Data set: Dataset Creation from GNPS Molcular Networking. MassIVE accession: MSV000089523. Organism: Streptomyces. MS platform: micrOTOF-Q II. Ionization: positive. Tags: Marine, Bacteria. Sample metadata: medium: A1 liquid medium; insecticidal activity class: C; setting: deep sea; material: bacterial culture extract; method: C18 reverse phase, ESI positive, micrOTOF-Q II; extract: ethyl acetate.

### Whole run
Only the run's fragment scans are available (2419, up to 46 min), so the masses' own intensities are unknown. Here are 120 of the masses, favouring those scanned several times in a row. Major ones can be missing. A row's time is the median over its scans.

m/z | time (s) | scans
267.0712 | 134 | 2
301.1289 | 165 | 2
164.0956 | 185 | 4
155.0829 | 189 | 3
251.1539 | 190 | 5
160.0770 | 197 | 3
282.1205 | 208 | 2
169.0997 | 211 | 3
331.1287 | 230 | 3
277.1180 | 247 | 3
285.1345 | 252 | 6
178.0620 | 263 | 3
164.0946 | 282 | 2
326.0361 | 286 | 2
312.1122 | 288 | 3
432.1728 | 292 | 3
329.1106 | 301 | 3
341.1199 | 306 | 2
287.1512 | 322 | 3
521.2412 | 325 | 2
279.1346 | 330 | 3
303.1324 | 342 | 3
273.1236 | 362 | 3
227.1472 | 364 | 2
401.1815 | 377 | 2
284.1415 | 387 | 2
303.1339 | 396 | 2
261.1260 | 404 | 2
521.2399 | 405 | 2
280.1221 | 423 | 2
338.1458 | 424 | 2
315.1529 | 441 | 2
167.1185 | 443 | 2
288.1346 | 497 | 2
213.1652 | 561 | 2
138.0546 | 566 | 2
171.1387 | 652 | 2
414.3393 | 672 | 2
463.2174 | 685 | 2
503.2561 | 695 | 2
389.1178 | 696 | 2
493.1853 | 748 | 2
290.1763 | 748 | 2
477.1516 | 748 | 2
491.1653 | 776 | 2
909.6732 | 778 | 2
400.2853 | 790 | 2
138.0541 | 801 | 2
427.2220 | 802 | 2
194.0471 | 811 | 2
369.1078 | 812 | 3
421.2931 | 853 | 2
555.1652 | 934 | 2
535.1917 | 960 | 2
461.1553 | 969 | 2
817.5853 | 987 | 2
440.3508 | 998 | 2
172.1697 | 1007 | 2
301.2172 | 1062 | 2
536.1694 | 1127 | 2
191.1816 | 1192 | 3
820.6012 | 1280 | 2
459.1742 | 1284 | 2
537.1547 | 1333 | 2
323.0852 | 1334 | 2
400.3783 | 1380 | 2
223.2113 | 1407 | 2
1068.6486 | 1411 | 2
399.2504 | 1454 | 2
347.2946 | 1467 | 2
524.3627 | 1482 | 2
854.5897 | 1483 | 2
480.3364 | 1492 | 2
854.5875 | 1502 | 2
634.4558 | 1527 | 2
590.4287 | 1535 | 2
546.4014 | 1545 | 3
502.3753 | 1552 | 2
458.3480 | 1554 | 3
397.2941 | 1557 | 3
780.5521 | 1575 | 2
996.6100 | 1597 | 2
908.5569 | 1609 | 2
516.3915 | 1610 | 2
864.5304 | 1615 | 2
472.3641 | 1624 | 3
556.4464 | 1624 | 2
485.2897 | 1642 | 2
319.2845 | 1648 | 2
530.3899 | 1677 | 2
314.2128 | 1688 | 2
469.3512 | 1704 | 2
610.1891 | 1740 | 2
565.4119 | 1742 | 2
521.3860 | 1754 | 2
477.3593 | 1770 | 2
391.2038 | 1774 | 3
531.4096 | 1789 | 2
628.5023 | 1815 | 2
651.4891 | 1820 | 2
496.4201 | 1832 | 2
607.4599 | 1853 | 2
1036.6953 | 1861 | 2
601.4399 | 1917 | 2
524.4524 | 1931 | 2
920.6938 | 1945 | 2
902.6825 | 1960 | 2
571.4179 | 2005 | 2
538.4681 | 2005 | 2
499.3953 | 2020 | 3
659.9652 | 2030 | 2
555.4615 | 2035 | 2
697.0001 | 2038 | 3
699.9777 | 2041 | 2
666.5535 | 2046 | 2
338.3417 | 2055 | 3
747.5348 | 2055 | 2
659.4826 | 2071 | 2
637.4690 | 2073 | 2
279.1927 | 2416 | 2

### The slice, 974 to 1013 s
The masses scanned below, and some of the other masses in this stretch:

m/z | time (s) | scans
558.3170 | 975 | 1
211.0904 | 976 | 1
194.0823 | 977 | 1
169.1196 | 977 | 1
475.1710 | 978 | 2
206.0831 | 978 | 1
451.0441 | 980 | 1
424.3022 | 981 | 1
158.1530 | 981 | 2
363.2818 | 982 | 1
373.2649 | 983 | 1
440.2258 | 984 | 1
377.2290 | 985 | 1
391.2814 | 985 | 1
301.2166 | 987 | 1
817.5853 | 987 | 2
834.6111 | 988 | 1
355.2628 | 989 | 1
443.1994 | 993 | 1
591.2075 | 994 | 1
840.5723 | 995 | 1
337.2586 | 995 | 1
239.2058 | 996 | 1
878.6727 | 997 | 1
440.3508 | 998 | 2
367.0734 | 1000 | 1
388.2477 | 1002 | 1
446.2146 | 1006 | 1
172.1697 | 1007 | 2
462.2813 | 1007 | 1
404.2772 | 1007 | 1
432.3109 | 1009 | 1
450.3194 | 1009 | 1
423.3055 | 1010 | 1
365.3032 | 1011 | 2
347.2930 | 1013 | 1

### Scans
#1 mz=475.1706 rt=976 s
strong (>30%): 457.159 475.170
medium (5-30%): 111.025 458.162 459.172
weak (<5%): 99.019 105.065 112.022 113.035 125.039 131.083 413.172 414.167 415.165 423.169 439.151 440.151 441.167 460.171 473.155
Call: Mass differences fit H2O to 457.159. Formula candidates: C23H27N2O9+ 0.53. The first would be C23H26N2O9 as [M+H]+. Assuming C23H27N2O9+: fragment formulas: 457.159 C23H25N2O8+, 439.151 C23H23N2O7+, 413.172 C22H25N2O6+, 131.083 C10H11+, 113.035 C4H5N2O2+, 112.022 CH6NO5+, 105.065 C3H9N2O2+, 99.019 C3H3N2O2+. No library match.

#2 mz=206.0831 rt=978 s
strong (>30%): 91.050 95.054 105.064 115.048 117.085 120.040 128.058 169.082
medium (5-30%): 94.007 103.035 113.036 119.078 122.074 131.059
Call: No formula scored well. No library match.

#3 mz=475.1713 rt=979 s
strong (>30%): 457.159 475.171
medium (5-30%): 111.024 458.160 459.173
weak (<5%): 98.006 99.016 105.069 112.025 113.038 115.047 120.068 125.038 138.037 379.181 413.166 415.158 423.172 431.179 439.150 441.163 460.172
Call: Mass differences fit H2O to 457.159, 2 H2O to 439.150. Formula candidates: C21H28N2NaO9+ 0.18. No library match.

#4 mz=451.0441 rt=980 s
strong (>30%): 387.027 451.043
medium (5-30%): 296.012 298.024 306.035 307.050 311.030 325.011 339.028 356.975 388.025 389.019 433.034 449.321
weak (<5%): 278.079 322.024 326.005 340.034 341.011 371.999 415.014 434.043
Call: Mass differences fit H2O to 433.034, CH2O2 + H2O to 387.027. Formula candidates: C18H15N2O10S+ 0.10. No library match.

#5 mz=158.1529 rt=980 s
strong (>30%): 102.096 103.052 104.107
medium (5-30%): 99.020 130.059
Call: Tentative composition C9H20NO+. A better scan would help confirm this. Much of the strong signal is not assigned to this ion.

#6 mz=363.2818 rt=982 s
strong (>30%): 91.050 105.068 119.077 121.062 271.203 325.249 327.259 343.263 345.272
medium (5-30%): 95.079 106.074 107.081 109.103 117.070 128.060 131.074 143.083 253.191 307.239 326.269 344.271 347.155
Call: Mass differences fit H2O to 345.272, 2 H2O to 327.259. No formula scored well. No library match.

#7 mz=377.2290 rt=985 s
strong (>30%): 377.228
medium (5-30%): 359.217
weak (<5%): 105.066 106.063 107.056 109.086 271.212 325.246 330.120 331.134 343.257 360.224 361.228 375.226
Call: [M+Na]+ of C20H34O5; best candidate, uncertain: dinoprost, CCCCCC(O)C=CC1C(O)CC(O)C1CC=CCCCC(=O)O. Likely class: Fatty Acyls.
Ranked candidates for C20H34O5 [M+Na]+:
dinoprost, CCCCCC(O)C=CC1C(O)CC(O)C1CC=CCCCC(=O)O 63%
5-F2c-IsoP, CCCCCC=CCC1C(O)CC(O)C1C=CC(O)CCCC(=O)O 5%
CCCCCC1C(=O)CC(O)C1C=CC(O)CCCCCCC(=O)O 4%
CCC(O)C=CC1C(O)CC(O)C1CC=CCCCCCCC(=O)O 4%
something else 24%
Peak formulas, by exact mass:
359.217 = C20H32NaO4+ (H2O lost)

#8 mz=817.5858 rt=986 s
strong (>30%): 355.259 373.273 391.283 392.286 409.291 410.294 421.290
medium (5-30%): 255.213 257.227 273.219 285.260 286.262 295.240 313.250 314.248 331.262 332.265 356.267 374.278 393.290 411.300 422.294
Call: Tentative composition C48H81O10+.
Peak formulas, by exact mass:
257.227 = C19H29+
273.219 = C19H29O+
295.240 = C22H31+
313.250 = C22H33O+
331.262 = C22H35O2+
355.259 = C24H35O2+
373.273 = C24H37O3+
391.283 = C24H39O4+

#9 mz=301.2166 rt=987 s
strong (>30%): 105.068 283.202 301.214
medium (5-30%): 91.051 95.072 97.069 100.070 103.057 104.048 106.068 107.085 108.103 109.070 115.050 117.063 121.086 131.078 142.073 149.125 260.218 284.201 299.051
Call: Tentative composition C20H29O2+.

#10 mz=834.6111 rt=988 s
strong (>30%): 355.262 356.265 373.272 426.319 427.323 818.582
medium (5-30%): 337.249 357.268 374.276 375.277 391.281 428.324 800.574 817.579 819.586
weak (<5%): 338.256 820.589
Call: The ion is C48H84NO10+. Likely class: Steroids and steroid derivatives.
Peak formulas, by exact mass:
337.249 = C24H33O+
355.262 = C24H35O2+
373.272 = C24H37O3+
391.281 = C24H39O4+
426.319 = C24H44NO5+
817.579 = C48H81O10+ (NH3 lost)
818.582 = C47H80NO10+ (CH4 lost)

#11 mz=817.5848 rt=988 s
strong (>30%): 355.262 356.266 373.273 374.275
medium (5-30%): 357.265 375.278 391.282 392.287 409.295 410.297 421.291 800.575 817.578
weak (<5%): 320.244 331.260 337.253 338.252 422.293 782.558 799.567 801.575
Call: The ion is C48H81O10+. Likely class: Steroids and steroid derivatives.
Peak formulas, by exact mass:
337.253 = C24H33O+
355.262 = C24H35O2+
373.273 = C24H37O3+
391.282 = C24H39O4+
409.295 = C24H41O5+
799.567 = C48H79O9+ (H2O lost)
817.578 = C48H81O10+ (precursor)

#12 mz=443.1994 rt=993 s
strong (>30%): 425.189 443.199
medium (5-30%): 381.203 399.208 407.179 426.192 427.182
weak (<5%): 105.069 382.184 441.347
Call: Mass differences fit H2O to 425.189, 2 H2O to 407.179, CO2 to 399.208. Formula candidates: C24H31N2O4S+ 0.52. The first would be C24H30N2O4S as [M+H]+. Assuming C24H31N2O4S+: assigned ions: 425.189 C24H29N2O3S+, 407.179 C24H27N2O2S+, 399.208 C23H31N2O2S+, 381.203 C24H29O4+, 105.069 C8H9+. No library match.

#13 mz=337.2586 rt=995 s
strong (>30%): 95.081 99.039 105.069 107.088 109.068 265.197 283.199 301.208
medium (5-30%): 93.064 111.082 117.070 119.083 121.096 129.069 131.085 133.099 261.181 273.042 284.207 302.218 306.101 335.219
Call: Mass differences fit H2O + NH3 to 302.218. By mass alone: 111.082 C7H11O+. No formula scored well. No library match.

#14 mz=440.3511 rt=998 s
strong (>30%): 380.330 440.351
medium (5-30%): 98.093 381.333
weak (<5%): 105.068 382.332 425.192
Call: Ion C29H46NO2+, likely [M+H]+ of C29H45NO2; structure open.
Ranked candidates for C29H45NO2 [M+H]+:
CC(=O)OC1CCC2(C)C(=CCC3C2CCC2(C)C3CC3C2C(C)C2CCC(C)CN23)C1 10%
CC(=O)OC1CC2C3CC=C4CC=CCC4(C)C3CCC2(C)C1C(C)C1CCC(C)CN1 (in silico) 3%
something else 87%
Peak formulas, by exact mass:
380.330 = C27H42N+ (C2H4O2 lost)
440.351 = C29H46NO2+ (precursor)

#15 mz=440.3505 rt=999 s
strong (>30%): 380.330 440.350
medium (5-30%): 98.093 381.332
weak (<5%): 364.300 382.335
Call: Ion C29H46NO2+, likely [M+H]+ of C29H45NO2; structure open.
Ranked candidates for C29H45NO2 [M+H]+:
CC(=O)OC1CCC2(C)C(=CCC3C2CCC2(C)C3CC3C2C(C)C2CCC(C)CN23)C1 10%
CC(=O)OC1CC2C3CC=C4CC=CCC4(C)C3CCC2(C)C1C(C)C1CCC(C)CN1 (in silico) 3%
something else 87%
Peak formulas, by exact mass:
380.330 = C27H42N+ (C2H4O2 lost)
440.350 = C29H46NO2+ (precursor)

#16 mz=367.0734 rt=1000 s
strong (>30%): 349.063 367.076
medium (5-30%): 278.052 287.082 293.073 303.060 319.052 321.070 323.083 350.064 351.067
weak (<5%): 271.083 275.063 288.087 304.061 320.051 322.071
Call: Ion C19H15N2O4S+, likely [M+H]+ of C19H14N2O4S; structure open.
Peak formulas, by exact mass:
293.073 = C17H13N2OS+ (C2H2O3 lost)
303.060 = C18H11N2OS+ (CH2O2 + H2O lost)
319.052 = C18H11N2O2S+ (CH4O2 lost)
321.070 = C18H13N2O2S+ (CH2O2 lost)
323.083 = C18H15N2O2S+ (CO2 lost)
349.063 = C19H13N2O3S+ (H2O lost)
367.076 = C19H15N2O4S+ (precursor)

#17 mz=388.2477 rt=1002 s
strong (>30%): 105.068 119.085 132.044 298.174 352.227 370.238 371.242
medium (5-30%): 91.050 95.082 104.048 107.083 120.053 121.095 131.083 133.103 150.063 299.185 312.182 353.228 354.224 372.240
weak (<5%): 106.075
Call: Mass differences fit H2O to 370.238, 2 H2O to 352.227. No formula scored well. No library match.

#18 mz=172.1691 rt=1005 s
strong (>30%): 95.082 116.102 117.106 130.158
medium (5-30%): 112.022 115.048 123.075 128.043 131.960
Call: Ion C10H22NO+, likely [M+H]+ of C10H21NO; structure open. Much of the strong signal is not assigned to this ion.

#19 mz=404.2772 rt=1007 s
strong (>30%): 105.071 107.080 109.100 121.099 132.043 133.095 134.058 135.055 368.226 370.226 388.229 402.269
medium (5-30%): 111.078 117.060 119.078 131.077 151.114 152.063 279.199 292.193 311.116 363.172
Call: No formula scored well. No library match.

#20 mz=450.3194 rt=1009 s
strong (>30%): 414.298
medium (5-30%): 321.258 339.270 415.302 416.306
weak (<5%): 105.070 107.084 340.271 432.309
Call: Glycoursodeoxycholic acid, CC(CCC(=O)NCC(=O)O)C1CCC2C3C(O)CC4CC(O)CCC4(C)C3CCC12C or a close isomer (C26H43NO5, [M+H]+). Likely class: Steroids and steroid derivatives.
Peak formulas, by exact mass:
107.084 = C8H11+
321.258 = C24H33+
339.270 = C24H35O+
414.298 = C26H40NO3+ (2 H2O lost)

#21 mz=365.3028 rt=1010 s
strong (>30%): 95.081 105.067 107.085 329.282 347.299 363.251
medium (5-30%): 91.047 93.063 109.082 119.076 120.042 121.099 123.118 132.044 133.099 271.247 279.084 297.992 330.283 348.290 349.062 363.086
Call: Mass differences fit 2 H2O to 329.282. By mass alone: 123.118 C9H15+. No formula scored well. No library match.

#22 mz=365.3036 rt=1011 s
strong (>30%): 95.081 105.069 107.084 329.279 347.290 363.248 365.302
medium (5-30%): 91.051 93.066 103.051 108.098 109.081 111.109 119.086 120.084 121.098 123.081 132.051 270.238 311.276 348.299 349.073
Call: Tentative composition C23H41O3+.
Peak formulas, by exact mass:
105.069 = C8H9+
107.084 = C8H11+
119.086 = C9H11+
123.081 = C8H11O+
311.276 = C23H35+ (3 H2O lost)
329.279 = C23H37O+ (2 H2O lost)
347.290 = C23H39O2+ (H2O lost)
365.302 = C23H41O3+ (precursor)

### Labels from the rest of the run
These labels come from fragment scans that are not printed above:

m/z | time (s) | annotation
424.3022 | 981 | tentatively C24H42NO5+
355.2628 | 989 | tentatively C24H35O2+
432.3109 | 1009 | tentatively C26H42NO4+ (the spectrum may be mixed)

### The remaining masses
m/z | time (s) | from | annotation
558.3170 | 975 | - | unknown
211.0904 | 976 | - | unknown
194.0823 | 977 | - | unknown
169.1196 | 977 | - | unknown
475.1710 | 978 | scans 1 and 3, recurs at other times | unknown (perhaps background, or a peak's tail)
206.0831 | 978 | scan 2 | unknown
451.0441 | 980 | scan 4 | unknown
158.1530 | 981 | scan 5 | tentatively C9H20NO+ (the spectrum may be mixed)
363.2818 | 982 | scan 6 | unknown
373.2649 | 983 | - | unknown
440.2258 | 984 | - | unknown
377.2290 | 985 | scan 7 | tentatively dinoprost, C20H34O5 [M+Na]+
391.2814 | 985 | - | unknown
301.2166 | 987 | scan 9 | tentatively C20H29O2+
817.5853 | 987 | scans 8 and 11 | tentatively C48H81O10+
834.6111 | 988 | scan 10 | C48H84NO10+
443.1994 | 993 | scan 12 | unknown
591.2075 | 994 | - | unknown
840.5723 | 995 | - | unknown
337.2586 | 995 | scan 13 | unknown
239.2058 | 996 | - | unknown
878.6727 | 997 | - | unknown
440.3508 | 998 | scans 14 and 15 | probably C29H45NO2 [M+H]+
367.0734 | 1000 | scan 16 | probably C19H14N2O4S [M+H]+
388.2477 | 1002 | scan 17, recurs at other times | unknown (perhaps background, or a peak's tail)
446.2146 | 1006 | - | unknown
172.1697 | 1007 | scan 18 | probably C10H21NO [M+H]+ (the spectrum may be mixed)
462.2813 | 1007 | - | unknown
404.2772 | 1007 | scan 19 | unknown
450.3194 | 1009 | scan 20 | Glycoursodeoxycholic acid or an isomer, C26H43NO5 [M+H]+
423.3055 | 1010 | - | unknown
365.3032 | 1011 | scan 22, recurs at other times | tentatively C23H41O3+ (perhaps background, or a peak's tail)
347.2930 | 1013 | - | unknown